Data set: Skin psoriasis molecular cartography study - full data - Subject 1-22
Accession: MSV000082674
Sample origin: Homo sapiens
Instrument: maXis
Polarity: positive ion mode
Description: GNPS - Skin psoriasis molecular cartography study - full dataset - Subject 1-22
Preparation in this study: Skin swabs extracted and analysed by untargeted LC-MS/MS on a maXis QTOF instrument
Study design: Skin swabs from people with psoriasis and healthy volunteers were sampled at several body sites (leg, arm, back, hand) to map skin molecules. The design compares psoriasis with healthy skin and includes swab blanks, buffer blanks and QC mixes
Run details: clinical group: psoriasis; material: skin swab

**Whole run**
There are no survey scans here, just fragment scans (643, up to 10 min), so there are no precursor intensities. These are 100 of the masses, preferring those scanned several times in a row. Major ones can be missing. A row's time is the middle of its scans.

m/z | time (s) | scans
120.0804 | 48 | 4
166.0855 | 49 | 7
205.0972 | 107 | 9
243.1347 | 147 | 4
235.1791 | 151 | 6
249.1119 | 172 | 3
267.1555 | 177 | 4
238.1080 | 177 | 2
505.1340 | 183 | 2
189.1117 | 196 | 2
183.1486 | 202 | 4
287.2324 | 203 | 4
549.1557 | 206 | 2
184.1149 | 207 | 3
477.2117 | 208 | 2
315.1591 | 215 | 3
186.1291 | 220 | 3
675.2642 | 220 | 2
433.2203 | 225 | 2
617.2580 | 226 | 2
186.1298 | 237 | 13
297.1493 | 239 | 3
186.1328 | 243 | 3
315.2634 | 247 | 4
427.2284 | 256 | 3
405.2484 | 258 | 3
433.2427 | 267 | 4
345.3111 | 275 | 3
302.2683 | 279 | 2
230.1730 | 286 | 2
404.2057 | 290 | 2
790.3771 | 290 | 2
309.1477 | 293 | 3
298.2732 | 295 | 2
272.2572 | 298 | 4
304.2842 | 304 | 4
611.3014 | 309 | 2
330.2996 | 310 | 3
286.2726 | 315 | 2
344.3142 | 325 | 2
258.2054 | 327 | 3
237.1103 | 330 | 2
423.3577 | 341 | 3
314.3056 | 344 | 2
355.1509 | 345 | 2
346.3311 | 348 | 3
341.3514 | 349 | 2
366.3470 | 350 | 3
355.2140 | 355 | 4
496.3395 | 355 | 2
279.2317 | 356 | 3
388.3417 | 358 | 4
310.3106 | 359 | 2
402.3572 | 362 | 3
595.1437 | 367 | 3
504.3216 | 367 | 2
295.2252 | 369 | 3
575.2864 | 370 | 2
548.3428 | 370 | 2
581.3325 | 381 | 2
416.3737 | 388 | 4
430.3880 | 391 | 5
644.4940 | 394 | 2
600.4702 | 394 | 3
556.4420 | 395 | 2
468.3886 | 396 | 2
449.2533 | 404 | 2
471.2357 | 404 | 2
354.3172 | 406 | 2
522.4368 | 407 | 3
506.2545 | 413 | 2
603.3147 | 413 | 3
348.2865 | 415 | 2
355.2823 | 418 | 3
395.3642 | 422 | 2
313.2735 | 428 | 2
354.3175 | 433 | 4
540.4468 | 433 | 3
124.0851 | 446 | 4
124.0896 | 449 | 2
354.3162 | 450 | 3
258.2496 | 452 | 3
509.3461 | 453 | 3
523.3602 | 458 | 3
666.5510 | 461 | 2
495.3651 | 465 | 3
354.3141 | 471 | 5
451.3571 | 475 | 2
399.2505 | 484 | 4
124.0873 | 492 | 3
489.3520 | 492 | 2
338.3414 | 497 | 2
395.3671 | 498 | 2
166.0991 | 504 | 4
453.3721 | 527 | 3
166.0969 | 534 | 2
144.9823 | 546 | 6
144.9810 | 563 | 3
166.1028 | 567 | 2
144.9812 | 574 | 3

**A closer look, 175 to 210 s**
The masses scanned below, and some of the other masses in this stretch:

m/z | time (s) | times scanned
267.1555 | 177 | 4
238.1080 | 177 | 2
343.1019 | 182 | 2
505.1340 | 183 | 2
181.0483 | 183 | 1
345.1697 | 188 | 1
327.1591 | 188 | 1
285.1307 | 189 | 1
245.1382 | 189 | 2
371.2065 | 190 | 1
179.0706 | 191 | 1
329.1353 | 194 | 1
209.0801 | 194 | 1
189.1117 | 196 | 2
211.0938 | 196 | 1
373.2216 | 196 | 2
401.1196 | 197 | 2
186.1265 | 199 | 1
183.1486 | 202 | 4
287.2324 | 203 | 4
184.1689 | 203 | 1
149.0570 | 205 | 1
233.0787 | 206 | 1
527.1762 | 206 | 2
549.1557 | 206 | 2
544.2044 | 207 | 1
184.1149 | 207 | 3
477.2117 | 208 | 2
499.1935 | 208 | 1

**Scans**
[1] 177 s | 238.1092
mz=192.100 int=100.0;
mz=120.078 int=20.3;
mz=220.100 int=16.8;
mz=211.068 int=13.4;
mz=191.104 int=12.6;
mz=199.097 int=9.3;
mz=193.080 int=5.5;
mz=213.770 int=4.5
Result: Ion formula C12H16NO4+; adduct and structure open. A better scan would help confirm this.

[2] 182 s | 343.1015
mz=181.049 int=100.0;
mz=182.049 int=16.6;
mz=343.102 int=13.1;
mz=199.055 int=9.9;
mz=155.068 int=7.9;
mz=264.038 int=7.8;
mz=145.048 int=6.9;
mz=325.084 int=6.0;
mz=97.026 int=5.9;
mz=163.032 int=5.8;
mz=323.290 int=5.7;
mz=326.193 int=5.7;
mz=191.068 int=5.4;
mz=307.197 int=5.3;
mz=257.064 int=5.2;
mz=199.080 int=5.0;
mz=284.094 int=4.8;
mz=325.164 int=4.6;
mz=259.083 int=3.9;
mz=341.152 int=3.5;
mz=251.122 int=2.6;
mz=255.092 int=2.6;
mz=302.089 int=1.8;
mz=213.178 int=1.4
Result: Ion formula C15H19O9+; adduct and structure open. A better scan would help confirm this. Confidence 0.95.
Chance of each structure for C15H20O10 [M+H-H2O]+:
- 0.27 COc1cc(C(=O)OCC2OC(O)C(O)C(O)C2O)cc(OC)c1O
- 0.06 Benzoic acid + 1O, 2MeO, O-Hex, COc1cc(C(=O)OC2OC(CO)C(O)C(O)C2O)cc(OC)c1O
- 0.67 something else
Assigned peaks:
- m/z 181.049 C9H9O4+
- m/z 257.064 C11H13O7+ (loss of C4H6O2)
- m/z 343.102 C15H19O9+ (precursor)

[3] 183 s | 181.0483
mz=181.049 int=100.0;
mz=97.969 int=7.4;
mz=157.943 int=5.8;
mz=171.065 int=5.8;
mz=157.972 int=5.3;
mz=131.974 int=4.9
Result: Best ion formula, uncertain: C9H9O4+. A better scan would help confirm this.

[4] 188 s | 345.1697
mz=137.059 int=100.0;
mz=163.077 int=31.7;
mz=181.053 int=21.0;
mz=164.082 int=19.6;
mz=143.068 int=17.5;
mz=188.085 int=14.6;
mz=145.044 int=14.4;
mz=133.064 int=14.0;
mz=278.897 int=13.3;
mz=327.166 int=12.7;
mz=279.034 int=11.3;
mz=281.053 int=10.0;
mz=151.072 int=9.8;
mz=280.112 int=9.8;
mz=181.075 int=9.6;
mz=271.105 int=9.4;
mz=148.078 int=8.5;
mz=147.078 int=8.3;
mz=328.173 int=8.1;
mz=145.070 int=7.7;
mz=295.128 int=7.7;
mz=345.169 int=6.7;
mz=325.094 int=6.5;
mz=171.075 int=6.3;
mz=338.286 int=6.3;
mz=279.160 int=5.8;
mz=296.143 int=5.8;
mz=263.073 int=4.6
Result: Ion formula C20H25O5+; adduct and structure open.

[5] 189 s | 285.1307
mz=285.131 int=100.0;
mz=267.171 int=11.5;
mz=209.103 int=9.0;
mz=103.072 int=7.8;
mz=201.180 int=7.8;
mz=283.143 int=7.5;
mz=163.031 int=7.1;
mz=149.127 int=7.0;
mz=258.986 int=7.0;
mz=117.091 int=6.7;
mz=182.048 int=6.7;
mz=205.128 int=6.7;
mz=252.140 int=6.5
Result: Best ion formula, uncertain: C12H22NaO6+. Another ion of the same compound would help confirm this.

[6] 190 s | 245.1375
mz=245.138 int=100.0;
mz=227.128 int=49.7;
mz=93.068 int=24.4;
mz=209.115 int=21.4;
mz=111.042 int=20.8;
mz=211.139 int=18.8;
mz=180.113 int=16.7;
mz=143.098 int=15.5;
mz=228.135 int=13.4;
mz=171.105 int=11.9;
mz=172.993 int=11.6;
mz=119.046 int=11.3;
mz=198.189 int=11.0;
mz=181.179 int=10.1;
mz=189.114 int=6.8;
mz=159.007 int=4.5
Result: Best ion formula, uncertain: C12H21O5+. A better scan would help confirm this.

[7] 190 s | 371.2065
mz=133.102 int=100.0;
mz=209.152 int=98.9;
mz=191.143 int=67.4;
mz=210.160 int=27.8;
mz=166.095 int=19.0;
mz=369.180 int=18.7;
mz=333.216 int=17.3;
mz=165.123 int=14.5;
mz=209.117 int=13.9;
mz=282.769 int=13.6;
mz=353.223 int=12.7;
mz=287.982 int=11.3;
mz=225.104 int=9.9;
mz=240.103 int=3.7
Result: Best ion formula, uncertain: C19H31O7+. Confidence 0.88.
Assigned peaks:
- m/z 133.102 C10H13+
- m/z 191.143 C13H19O+
- m/z 209.117 C12H17O3+
- m/z 209.152 C13H21O2+

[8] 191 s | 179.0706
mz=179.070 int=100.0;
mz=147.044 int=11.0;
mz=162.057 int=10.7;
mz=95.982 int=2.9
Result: Ion C10H11O3+, likely [M+H]+ of C10H10O3; structure open.

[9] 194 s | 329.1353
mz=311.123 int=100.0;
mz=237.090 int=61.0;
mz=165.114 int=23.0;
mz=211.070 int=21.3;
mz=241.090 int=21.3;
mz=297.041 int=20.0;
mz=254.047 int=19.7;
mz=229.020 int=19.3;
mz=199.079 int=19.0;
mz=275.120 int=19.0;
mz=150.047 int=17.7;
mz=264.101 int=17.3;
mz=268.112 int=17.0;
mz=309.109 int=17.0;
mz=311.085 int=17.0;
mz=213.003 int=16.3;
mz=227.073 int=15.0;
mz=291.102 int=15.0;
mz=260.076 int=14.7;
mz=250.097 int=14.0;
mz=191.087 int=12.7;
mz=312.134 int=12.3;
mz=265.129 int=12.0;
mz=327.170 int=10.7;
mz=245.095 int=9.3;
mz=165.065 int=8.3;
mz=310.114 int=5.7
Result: Best ion formula, uncertain: C17H22NaO5+.

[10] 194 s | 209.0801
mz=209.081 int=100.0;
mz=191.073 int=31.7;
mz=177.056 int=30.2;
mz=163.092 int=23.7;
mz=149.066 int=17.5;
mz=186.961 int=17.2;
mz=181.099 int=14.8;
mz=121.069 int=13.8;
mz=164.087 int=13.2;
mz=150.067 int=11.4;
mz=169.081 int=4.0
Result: Ion C11H13O4+, likely [M+H]+ of C11H12O4; structure open.

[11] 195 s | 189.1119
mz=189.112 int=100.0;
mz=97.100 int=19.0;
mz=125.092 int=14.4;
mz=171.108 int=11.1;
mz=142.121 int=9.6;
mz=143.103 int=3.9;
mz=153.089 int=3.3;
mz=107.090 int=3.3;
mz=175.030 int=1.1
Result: Ion formula C9H17O4+; adduct and structure open. A better scan would help confirm this.

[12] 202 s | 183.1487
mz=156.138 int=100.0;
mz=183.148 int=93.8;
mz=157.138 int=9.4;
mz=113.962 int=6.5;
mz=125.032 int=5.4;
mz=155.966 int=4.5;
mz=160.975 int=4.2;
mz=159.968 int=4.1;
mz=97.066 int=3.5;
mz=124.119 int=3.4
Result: Ion C10H19N2O+, likely [M+H]+ of C10H18N2O; structure open. A better scan would help confirm this. Confidence 0.82.
Assigned peaks:
- m/z 156.138 C9H18NO+ (loss of HCN)
- m/z 183.148 C10H19N2O+ (precursor)

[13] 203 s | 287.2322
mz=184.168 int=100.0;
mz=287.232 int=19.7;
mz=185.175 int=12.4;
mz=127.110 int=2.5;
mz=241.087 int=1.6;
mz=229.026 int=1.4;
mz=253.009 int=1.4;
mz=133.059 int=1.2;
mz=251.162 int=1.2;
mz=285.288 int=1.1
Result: Best ion formula, uncertain: C15H31N2O3+. A better scan would help confirm this. Confidence 0.81.
Assigned peaks:
- m/z 184.168 C11H22NO+
- m/z 287.232 C15H31N2O3+ (precursor)

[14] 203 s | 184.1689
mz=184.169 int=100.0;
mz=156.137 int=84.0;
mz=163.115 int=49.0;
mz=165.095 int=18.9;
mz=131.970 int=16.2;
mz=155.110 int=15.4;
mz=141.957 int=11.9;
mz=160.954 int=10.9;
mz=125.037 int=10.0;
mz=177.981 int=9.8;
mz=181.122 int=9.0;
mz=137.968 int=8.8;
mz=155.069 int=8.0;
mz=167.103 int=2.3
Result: Best ion formula, uncertain: C11H22NO+.

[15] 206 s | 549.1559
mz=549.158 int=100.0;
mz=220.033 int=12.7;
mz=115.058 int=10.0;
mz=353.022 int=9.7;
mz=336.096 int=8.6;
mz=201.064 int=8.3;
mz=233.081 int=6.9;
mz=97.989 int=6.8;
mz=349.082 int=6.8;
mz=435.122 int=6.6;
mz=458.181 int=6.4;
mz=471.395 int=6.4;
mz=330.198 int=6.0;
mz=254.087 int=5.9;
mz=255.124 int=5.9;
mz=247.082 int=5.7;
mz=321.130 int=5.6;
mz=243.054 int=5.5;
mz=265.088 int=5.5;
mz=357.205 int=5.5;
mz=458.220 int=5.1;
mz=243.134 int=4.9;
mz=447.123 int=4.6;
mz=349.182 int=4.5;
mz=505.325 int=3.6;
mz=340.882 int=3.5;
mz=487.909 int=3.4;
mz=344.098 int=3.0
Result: Best ion formula, uncertain: C24H30NaO13+. A better scan would help confirm this.

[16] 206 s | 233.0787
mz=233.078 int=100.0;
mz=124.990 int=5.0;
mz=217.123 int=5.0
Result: Ion formula C11H14NaO4+; adduct and structure open. A better scan would help confirm this.

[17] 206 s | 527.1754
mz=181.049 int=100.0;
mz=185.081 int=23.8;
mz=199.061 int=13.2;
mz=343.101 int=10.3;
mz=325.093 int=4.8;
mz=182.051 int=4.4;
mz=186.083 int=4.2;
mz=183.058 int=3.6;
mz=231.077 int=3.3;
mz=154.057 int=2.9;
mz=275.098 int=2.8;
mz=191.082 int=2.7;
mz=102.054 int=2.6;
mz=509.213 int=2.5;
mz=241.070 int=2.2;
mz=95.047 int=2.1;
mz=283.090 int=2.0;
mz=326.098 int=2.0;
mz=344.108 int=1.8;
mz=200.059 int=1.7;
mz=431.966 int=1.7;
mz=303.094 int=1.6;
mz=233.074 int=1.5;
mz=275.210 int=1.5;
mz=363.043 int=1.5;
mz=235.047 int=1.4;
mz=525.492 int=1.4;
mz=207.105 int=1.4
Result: Tentatively COc1cc(C(=O)OCC2OC(Oc3cc(OC)c(OC)c(OC)c3)C(O)C(O)C2O)cc(OC)c1O or a related isomer (C24H30O13, [M+H]+). Confidence 0.52.
Chance of each structure for C24H30O13 [M+H]+:
- 0.12 COc1cc(C(=O)OCC2OC(Oc3cc(OC)c(OC)c(OC)c3)C(O)C(O)C2O)cc(OC)c1O
- 0.04 COc1cc(OC)c(OC2OC(COC(=O)c3cc(OC)c(O)c(OC)c3)C(O)C(O)C2O)c(OC)c1 (in silico)
- 0.84 something else
Assigned peaks:
- m/z 181.049 C9H9O4+
- m/z 185.081 C9H13O4+
- m/z 199.061 C9H11O5+
- m/z 325.093 C15H17O8+
- m/z 343.101 C15H19O9+

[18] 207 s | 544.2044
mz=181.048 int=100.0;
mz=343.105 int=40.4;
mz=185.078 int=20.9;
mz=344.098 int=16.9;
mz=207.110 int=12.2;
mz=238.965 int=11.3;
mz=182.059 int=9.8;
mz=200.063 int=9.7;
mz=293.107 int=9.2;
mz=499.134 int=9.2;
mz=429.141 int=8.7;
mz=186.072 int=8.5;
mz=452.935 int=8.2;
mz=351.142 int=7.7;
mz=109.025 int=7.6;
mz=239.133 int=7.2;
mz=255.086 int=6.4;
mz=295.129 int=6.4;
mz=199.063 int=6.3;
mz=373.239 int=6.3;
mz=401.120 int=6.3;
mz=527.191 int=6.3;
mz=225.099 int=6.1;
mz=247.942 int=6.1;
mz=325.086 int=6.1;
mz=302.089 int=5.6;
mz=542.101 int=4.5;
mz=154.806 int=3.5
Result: Comes out with scan 17, and together they fit one molecule, C24H30O13, as [M+H]+ there and [M+NH4]+ here. The ion is then C24H34NO13+.

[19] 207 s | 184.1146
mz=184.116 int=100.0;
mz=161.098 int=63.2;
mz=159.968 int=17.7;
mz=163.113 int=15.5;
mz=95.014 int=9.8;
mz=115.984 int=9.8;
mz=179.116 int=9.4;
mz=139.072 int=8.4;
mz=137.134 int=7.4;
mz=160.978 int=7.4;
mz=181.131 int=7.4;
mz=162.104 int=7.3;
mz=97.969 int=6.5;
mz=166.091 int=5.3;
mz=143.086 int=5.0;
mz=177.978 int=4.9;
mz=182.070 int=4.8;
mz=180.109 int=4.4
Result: Unassigned.

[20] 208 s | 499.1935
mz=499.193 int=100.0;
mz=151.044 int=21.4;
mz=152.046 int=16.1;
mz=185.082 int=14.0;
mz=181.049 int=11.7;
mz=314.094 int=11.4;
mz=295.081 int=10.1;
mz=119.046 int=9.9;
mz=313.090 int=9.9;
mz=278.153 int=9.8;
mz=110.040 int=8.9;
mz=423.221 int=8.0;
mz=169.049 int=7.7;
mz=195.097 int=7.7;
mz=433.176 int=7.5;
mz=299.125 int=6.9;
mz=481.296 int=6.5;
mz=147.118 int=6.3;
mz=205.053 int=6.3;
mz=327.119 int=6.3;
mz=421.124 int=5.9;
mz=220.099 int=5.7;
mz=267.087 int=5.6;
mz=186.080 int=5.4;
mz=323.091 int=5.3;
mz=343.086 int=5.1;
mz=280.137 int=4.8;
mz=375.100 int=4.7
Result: Best ion formula, uncertain: C25H32NaO9+. Another ion of the same compound would help confirm this. Confidence 0.89.
Assigned peaks:
- m/z 119.046 C6H8NaO+
- m/z 147.118 C11H15+
- m/z 152.046 C8H8O3+•
- m/z 169.049 C8H9O4+
- m/z 181.049 C9H9O4+
- m/z 185.082 C9H13O4+
- m/z 267.087 C13H15O6+
- m/z 278.153 C16H22O4+•
- m/z 295.081 C14H15O7+
- m/z 299.125 C16H20NaO4+
- m/z 323.091 C17H16NaO5+
- m/z 327.119 C17H20NaO5+
- m/z 499.193 C25H32NaO9+ (precursor)

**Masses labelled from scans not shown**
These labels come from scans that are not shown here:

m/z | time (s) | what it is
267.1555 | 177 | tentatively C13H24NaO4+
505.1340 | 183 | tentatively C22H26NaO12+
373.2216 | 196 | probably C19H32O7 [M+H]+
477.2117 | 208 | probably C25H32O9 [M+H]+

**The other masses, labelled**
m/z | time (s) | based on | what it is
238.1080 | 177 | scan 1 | probably C12H16NO4+
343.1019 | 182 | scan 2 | probably C15H19O9+
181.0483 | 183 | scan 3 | tentatively C9H9O4+
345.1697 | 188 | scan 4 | probably C20H25O5+
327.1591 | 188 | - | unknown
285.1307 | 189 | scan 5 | tentatively C12H22NaO6+
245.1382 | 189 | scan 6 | tentatively C12H21O5+
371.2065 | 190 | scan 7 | tentatively C19H31O7+
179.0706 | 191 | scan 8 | probably C10H10O3 [M+H]+
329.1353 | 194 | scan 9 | tentatively C17H22NaO5+
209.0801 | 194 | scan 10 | probably C11H12O4 [M+H]+
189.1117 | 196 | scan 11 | probably C9H17O4+
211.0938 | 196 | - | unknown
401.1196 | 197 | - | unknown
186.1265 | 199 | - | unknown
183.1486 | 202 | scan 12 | probably C10H18N2O [M+H]+
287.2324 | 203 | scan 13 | tentatively C15H31N2O3+
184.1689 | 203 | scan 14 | tentatively C11H22NO+
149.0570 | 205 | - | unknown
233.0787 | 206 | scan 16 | probably C11H14NaO4+
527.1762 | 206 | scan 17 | tentatively COc1cc(C(=O)OCC2OC(Oc3cc(OC)c(OC)c(OC)c3)C(O)C(O)C2O)cc(OC)c1O or an isomer, C24H30O13 [M+H]+
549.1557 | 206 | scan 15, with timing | probably [M+Na]+ of the molecule that gives 527.1762 (C24H30O13)
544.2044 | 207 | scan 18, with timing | probably [M+NH4]+ of the molecule that gives 527.1762 (C24H30O13)
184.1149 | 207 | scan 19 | unknown
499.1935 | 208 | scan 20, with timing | probably [M+Na]+ of the molecule that gives 477.2117 (C25H32O9)

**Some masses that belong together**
- At 206 s, 3 masses probably come from one molecule, tentatively COc1cc(C(=O)OCC2OC(Oc3cc(OC)c(OC)c(OC)c3)C(O)C(O)C2O)cc(OC)c1O or an isomer (C24H30O13): 527.1762 [M+H]+, 549.1557 [M+Na]+ and 544.2044 [M+NH4]+.
- At 208 s, 2 masses probably come from one molecule, C25H32O9: 477.2117 [M+H]+ and 499.1935 [M+Na]+.